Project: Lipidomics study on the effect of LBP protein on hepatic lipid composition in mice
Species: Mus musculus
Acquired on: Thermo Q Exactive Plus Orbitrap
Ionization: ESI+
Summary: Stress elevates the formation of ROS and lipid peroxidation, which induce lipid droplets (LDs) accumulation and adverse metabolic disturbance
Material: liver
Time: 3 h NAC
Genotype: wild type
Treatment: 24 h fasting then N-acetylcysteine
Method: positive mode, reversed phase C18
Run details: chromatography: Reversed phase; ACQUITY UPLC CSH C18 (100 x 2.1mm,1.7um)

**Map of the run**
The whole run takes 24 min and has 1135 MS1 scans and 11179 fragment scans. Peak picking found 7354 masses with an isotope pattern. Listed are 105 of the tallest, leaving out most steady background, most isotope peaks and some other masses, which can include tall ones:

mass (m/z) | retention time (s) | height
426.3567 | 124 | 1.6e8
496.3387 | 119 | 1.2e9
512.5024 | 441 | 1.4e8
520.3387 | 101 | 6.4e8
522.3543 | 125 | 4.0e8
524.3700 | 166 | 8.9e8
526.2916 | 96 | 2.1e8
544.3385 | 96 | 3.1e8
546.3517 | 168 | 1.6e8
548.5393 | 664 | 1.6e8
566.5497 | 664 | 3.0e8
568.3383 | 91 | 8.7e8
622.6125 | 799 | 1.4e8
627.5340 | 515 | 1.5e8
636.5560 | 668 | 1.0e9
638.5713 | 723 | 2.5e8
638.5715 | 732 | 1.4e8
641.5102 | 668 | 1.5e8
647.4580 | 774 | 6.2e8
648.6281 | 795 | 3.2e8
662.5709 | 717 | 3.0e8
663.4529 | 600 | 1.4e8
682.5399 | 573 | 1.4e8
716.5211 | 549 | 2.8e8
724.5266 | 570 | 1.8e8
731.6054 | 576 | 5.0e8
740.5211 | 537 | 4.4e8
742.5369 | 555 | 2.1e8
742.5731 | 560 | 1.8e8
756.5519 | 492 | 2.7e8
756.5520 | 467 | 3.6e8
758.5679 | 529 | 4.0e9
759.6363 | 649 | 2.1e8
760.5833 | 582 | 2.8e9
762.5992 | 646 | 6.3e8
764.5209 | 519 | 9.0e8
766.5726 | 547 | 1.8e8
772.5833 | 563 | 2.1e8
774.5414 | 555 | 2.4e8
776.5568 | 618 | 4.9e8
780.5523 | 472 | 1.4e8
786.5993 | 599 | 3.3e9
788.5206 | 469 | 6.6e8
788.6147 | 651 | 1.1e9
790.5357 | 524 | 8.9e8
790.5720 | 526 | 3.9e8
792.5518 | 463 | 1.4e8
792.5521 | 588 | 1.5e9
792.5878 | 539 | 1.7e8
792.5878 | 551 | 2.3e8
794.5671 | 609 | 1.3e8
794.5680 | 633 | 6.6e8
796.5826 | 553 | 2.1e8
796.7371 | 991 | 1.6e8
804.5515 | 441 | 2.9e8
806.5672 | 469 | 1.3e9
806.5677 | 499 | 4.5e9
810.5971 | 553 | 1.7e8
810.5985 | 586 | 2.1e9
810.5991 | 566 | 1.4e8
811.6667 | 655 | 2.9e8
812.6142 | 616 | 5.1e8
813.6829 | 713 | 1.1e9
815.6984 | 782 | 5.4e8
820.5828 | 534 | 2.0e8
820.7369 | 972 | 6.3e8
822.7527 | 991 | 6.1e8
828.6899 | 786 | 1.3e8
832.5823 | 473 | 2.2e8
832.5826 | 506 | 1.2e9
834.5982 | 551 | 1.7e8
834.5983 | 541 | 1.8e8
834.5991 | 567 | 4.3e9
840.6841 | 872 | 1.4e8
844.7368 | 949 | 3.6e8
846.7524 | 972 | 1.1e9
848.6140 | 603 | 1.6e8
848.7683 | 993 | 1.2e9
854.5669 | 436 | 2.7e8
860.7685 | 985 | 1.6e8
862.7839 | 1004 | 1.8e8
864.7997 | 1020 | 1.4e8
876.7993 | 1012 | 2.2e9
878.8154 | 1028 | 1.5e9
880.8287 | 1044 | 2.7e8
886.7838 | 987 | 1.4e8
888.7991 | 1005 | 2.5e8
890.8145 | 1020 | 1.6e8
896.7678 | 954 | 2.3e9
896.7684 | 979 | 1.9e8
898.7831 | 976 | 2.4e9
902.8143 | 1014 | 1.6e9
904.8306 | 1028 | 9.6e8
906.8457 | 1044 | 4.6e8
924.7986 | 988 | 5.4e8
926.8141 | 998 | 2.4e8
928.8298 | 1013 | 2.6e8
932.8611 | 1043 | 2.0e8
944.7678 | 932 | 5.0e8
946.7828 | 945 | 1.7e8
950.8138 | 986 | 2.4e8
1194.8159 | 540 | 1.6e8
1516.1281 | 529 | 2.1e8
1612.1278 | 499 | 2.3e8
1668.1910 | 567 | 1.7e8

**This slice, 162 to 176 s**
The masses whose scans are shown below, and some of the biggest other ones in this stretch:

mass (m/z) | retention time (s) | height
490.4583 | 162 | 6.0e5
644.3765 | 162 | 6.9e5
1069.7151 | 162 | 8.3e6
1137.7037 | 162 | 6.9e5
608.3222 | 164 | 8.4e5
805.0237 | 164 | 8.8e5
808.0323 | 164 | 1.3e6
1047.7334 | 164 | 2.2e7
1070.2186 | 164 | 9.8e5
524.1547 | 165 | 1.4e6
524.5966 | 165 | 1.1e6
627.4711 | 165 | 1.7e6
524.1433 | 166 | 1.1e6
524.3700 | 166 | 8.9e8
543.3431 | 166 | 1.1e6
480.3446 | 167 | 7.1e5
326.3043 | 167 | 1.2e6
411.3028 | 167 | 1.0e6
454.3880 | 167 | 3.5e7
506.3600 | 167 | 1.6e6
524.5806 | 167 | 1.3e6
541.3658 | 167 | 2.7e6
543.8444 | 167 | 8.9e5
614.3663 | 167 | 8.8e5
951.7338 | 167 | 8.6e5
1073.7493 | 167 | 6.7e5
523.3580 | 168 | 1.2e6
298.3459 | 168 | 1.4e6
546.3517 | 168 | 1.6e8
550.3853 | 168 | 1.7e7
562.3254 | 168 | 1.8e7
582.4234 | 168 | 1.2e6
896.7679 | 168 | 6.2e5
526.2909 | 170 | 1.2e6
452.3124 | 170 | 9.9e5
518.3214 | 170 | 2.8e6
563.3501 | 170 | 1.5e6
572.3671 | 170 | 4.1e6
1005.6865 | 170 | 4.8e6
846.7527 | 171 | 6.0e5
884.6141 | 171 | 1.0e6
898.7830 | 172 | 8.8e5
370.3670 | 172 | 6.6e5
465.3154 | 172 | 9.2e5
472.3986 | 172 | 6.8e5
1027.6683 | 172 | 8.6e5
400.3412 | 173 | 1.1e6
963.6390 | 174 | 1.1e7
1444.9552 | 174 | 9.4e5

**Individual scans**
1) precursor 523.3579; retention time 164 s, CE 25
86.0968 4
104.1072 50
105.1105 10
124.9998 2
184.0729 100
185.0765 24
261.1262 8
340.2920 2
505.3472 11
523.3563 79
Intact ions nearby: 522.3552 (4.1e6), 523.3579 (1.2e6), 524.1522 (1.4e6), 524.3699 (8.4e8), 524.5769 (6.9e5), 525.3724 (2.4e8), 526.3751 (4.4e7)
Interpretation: The ion is C26H53NO7P+. Estimated probability 0.98. Class: Glycerophospholipids. The selected precursor is its M+1 isotope peak.

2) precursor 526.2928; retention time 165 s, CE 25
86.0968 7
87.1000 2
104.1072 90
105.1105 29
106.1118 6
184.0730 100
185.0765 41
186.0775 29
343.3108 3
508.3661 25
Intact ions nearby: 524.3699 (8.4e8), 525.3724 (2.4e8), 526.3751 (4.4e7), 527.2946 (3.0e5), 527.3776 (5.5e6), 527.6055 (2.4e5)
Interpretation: Probably LPE 22:6, C27H44NO7P, as [M+H]+. A better scan would help confirm this. Estimated probability 0.75. The spectrum may be mixed.
Peaks:
  86.0968 C5H12N+
  104.1072 C5H14NO+
  184.0730 C5H15NO4P+

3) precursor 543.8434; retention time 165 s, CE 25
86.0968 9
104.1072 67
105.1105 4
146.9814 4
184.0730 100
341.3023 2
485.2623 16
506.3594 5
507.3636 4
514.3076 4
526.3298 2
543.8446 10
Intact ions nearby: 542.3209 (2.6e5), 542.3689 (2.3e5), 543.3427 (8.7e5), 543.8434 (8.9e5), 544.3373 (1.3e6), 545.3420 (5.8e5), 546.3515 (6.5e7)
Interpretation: Low-mass fragments fit 104.1072 C5H14NO+, 86.0968 C5H12N+. The spectrum may be mixed.

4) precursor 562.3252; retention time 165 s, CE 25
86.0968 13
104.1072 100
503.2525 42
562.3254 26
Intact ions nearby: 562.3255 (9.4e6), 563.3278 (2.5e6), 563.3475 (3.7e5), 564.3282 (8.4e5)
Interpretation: A weak lead: LPC 18:0, C26H54NO7P, [M+K]+. Estimated probability 0.56.
Peaks:
  86.0968 C5H12N+
  104.1072 C5H14NO+
  503.2525 C23H45KO7P+
  562.3254 precursor

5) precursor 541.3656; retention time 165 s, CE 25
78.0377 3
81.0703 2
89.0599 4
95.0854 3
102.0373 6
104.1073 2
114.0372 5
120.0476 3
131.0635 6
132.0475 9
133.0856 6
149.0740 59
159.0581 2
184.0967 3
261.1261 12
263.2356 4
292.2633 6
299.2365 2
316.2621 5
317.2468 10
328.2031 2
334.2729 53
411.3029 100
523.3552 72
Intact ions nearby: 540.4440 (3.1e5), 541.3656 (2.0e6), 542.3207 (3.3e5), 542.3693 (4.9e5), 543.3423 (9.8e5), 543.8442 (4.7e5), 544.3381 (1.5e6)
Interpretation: Likely formula C29H52N2O5S ([M+H]+, ion C29H53N2O5S+). Estimated probability 0.95.
Peaks:
  102.0373 C4H8NS+
  114.0372 C5H8NS+
  131.0635 C5H11N2S+
  132.0475 C5H10NOS+
  149.0740 C5H13N2OS+
  261.1261 C11H21N2O3S+
  292.2633 C19H34NO+
  317.2468 C21H33O2+
  523.3552 C29H51N2O4S+
Possible structures for C29H52N2O5S [M+H]+ (probability):
  CCCCCC=CCC=CCCCCCCCC(=O)SCCNC(=O)CCNC(=O)C(O)C(C)(C)CO (in silico) 0.20
  not listed 0.80

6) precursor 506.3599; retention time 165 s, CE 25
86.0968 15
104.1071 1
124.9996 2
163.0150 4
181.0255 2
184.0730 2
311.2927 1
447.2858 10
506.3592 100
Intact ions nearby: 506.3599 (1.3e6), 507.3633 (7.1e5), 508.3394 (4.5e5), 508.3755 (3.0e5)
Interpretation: The ion is C26H53NO6P+. Estimated probability 1.00. Class: Glycerophospholipids.
Peaks:
  86.0968 C5H12N+
  104.1071 C5H14NO+
  124.9996 C2H6O4P+
  163.0150 C5H8O4P+
  181.0255 C5H10O5P+
  184.0730 C5H15NO4P+
  447.2858 C23H44O6P+
  506.3592 precursor

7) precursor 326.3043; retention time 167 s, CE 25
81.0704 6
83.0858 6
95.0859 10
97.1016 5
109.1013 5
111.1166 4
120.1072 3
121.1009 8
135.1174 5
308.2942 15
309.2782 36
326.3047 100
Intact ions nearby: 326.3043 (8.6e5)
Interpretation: The ion is C20H40NO2+. Estimated probability 1.00.
Peaks:
  81.0704 C6H9+
  83.0858 C6H11+
  95.0859 C7H11+
  97.1016 C7H13+
  109.1013 C8H13+
  111.1166 C8H15+
  121.1009 C9H13+
  135.1174 C10H15+
  308.2942 C20H38NO+
  309.2782 C20H37O2+
  326.3047 precursor

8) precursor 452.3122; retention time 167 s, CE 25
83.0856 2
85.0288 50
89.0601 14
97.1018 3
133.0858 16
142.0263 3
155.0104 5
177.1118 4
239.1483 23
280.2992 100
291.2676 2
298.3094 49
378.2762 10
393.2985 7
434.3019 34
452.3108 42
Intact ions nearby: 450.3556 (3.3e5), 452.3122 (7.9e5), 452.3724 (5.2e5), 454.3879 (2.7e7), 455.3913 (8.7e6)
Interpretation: Lipid LPE O-17:1 (C22H46NO6P, [M+H]+); chains and positions are not fixed. Estimated probability 0.91.
Peaks:
  85.0288 C4H5O2+
  155.0104 C3H8O5P+
  280.2992 C19H38N+
  378.2762 C19H41NO4P+
  434.3019 C22H45NO5P+
  452.3108 precursor

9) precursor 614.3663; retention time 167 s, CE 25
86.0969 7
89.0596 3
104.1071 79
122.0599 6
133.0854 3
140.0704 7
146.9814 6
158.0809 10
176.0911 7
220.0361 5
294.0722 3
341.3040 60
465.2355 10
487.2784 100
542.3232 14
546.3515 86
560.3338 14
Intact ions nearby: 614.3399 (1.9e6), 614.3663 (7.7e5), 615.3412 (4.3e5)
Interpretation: Low-mass fragments fit 104.1071 C5H14NO+, 86.0969 C5H12N+. The spectrum may be mixed.

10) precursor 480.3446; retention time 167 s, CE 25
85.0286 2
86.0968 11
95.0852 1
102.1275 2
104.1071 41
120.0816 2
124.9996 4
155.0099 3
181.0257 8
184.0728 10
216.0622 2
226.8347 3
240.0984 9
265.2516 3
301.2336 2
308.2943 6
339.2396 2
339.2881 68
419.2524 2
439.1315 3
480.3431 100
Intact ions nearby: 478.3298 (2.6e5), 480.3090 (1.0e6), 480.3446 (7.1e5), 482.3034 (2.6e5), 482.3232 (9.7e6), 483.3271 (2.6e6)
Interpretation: The ion is C24H51NO6P+. The spectrum may be mixed.

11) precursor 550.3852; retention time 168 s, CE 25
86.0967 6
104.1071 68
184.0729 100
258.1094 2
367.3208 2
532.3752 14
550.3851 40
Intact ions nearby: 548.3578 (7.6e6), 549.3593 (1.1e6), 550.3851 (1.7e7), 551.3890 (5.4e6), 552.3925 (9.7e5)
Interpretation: Lipid: LPC 20:1 (C28H56NO7P, [M+H]+). The chain is known only by its carbons and double bonds.
Peaks:
  86.0967 C5H12N+
  104.1071 C5H14NO+
  184.0729 C5H15NO4P+
  532.3752 C28H55NO6P+
  550.3851 precursor

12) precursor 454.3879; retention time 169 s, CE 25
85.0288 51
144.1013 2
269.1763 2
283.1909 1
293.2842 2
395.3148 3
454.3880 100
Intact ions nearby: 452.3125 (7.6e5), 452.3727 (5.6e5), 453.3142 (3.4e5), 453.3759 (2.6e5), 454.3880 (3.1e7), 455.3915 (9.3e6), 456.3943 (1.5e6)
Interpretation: acylcarnitine; CAR 20:1; C27H51NO4; [M+H]+.
Peaks:
  85.0288 C4H5O2+
  144.1013 C7H14NO2+
  395.3148 C24H43O4+
  454.3880 precursor

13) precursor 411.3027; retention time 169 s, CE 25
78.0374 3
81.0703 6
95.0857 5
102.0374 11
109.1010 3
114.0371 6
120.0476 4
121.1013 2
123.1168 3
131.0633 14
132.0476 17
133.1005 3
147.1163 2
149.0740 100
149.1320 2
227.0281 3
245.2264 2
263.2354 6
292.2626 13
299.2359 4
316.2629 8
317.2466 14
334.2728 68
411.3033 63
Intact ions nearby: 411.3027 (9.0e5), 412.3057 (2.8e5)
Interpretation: Appears at about the same time as scan 5, whose fragments include this mass, so it may be a piece broken off in the ion source. From this scan alone: Likely formula C23H42N2O2S ([M+H]+, ion C23H43N2O2S+). Estimated probability 0.86.
Peaks:
  81.0703 C6H9+
  95.0857 C7H11+
  102.0374 C4H8NS+
  114.0371 C5H8NS+
  120.0476 C4H10NOS+
  131.0633 C5H11N2S+
  132.0476 C5H10NOS+
  149.0740 C5H13N2OS+
  316.2629 C21H34NO+
  317.2466 C21H33O2+
  411.3033 precursor
Possible structures for C23H42N2O2S [M+H]+ (probability):
  CCCCCC=CCC=CCCCCCCCC(=O)NCCC(=O)NCCS (in silico) 0.22
  not listed 0.78

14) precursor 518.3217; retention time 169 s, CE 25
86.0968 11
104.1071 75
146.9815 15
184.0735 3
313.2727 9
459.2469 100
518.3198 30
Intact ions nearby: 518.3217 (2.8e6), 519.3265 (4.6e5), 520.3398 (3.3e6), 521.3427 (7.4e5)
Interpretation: LPC 16:0, C24H50NO7P, [M+Na]+ (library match).
Peaks:
  86.0968 C5H12N+
  104.1071 C5H14NO+
  146.9815 C2H5NaO4P+
  459.2469 C21H41NaO7P+
  518.3198 precursor

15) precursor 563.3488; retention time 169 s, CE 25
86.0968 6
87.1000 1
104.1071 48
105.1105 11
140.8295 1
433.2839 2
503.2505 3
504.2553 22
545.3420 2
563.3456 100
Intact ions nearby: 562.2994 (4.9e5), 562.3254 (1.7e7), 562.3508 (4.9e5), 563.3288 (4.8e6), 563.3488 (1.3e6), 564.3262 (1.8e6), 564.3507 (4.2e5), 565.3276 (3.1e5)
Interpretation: Low-mass fragments fit 104.1071 C5H14NO+, 86.0968 C5H12N+. The spectrum may be mixed.

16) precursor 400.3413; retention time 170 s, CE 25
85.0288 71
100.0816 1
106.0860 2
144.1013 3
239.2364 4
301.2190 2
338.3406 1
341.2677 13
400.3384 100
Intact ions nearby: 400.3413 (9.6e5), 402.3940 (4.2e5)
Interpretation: Level 3: CAR 16:0 | C23H45NO4 | [M+H]+.
Peaks:
  85.0288 C4H5O2+
  239.2364 C16H31O+
  341.2677 C20H37O4+
  400.3384 precursor

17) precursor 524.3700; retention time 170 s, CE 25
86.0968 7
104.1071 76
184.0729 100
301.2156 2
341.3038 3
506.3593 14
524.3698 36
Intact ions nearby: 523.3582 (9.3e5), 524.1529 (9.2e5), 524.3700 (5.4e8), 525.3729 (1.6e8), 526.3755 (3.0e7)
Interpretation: Elutes with scan 4, and the two masses fit one molecule, C26H54NO7P, as [M+K]+ there and [M+H]+ here. [M+H]+ of LPC 18:0, C26H54NO7P (rule-based lipid annotation).
Peaks:
  86.0968 C5H12N+
  104.1071 C5H14NO+
  184.0729 C5H15NO4P+
  506.3593 C26H53NO6P+
  524.3698 precursor

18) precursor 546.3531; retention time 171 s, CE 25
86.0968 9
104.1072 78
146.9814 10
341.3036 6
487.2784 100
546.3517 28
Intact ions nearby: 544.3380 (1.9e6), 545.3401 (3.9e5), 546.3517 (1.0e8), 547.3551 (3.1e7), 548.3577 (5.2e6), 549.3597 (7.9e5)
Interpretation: Appears at about the same time as scan 17, and the two masses fit one molecule, C26H54NO7P, as [M+H]+ there and [M+Na]+ here. [M+Na]+ of LPC 18:0, C26H54NO7P; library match, given at the level the spectrum supports.
Peaks:
  86.0968 C5H12N+
  104.1072 C5H14NO+
  146.9814 C2H5NaO4P+
  487.2784 C23H45NaO7P+
  546.3517 precursor

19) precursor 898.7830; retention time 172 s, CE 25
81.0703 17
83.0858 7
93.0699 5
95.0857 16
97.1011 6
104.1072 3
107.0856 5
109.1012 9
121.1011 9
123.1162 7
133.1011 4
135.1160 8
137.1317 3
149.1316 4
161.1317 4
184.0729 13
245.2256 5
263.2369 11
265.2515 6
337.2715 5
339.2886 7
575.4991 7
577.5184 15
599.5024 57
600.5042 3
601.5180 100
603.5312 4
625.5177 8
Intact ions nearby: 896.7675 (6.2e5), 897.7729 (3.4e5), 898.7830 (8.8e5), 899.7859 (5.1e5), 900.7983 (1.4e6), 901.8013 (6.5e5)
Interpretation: [M+NH4]+ of TG 54:5, C57H100O6 (rule-based lipid annotation).
Peaks:
  81.0703 C6H9+
  83.0858 C6H11+
  93.0699 C7H9+
  95.0857 C7H11+
  97.1011 C7H13+
  107.0856 C8H11+
  109.1012 C8H13+
  121.1011 C9H13+
  123.1162 C9H15+
  263.2369 C18H31O+
  339.2886 C21H39O3+
  577.5184 C37H69O4+
  599.5024 C39H67O4+
  601.5180 C39H69O4+
  625.5177 C41H69O4+

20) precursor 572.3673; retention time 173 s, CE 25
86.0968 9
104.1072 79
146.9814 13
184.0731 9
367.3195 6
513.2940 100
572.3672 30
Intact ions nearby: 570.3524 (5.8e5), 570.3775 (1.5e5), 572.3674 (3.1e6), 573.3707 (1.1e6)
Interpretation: Appears at about the same time as scan 11, and the two masses fit one molecule, C28H56NO7P, as [M+H]+ there and [M+Na]+ here. The ion is then C28H56NNaO7P+.
Peaks:
  86.0968 C5H12N+
  104.1072 C5H14NO+
  146.9814 C2H5NaO4P+
  367.3195 C21H44NaO3+
  513.2940 C25H47NaO7P+
  572.3672 precursor

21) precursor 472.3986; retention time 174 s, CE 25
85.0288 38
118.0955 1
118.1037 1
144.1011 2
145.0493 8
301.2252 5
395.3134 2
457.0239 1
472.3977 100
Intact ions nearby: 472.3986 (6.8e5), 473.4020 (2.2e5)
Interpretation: Fragments are those of a acylcarnitine. Mass fits CAR 20:0;O, C27H53NO5, as [M+H]+.
Peaks:
  85.0288 C4H5O2+
  145.0493 C6H9O4+
  472.3977 precursor

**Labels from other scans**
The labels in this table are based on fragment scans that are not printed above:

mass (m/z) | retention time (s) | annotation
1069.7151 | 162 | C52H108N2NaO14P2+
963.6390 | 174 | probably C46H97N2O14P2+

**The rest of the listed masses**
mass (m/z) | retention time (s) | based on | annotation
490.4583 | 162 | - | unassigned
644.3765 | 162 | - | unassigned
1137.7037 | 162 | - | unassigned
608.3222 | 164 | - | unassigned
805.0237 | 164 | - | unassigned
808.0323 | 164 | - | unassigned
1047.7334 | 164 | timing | probably [2M+H]+ of the molecule that gives 524.3700 (LPC 18:0)
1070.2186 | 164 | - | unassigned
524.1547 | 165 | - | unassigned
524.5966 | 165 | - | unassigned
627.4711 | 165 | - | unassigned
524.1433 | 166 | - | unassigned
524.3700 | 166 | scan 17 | LPC 18:0, C26H54NO7P [M+H]+
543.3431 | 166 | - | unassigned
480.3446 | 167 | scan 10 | probably C24H51NO6P+ (the spectrum may be mixed)
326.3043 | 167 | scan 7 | C20H40NO2+
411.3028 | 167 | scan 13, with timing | C23H43N2O2S+, probably an in-source fragment of the molecule that gives 541.3658 (C29H52N2O5S)
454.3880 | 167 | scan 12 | CAR 20:1, C27H51NO4 [M+H]+
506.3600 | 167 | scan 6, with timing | C26H53NO6P+, probably an in-source fragment of the molecule that gives 524.3700 (LPC 18:0)
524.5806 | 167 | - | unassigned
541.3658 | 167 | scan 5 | probably C29H52N2O5S [M+H]+
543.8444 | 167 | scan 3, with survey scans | probably an isotope peak of 543.3431
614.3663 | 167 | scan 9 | unassigned
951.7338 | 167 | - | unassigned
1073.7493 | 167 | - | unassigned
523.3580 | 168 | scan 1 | perhaps an isotope peak of C26H53NO7P+
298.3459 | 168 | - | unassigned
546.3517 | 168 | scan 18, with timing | probably [M+Na]+ of the molecule that gives 524.3700 (LPC 18:0)
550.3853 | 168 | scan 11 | LPC 20:1, C28H56NO7P [M+H]+
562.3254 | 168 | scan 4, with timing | probably [M+K]+ of the molecule that gives 524.3700 (LPC 18:0)
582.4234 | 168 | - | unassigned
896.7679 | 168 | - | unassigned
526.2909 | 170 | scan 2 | likely LPE 22:6, C27H44NO7P [M+H]+ (the spectrum may be mixed)
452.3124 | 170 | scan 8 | LPE O-17:1, C22H46NO6P [M+H]+
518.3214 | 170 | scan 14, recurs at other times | putatively LPC 16:0, C24H50NO7P [M+Na]+ (perhaps background, or a peak's tail)
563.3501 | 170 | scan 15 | unassigned
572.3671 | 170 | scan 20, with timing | probably [M+Na]+ of the molecule that gives 550.3853 (LPC 20:1)
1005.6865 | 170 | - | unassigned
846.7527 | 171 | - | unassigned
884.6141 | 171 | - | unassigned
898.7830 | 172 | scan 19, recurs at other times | TG 54:5, C57H100O6 [M+NH4]+ (perhaps background, or a peak's tail)
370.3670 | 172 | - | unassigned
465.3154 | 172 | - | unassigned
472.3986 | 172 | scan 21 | CAR 20:0;O, C27H53NO5 [M+H]+
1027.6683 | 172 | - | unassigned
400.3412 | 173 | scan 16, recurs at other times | CAR 16:0, C23H45NO4 [M+H]+ (perhaps background, or a peak's tail)
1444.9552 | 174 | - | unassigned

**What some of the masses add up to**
- At 166 s, 5 masses probably come from one molecule, LPC 18:0 (C26H54NO7P): 524.3700 [M+H]+, 546.3517 [M+Na]+, 562.3254 [M+K]+, 1047.7334 [2M+H]+ and 506.3600 fragment.
- At 167 s, 2 masses probably come from one molecule, C29H52N2O5S: 541.3658 [M+H]+ and 411.3028 fragment.
- At 168 s, 2 masses probably come from one molecule, LPC 20:1 (C28H56NO7P): 550.3853 [M+H]+ and 572.3671 [M+Na]+.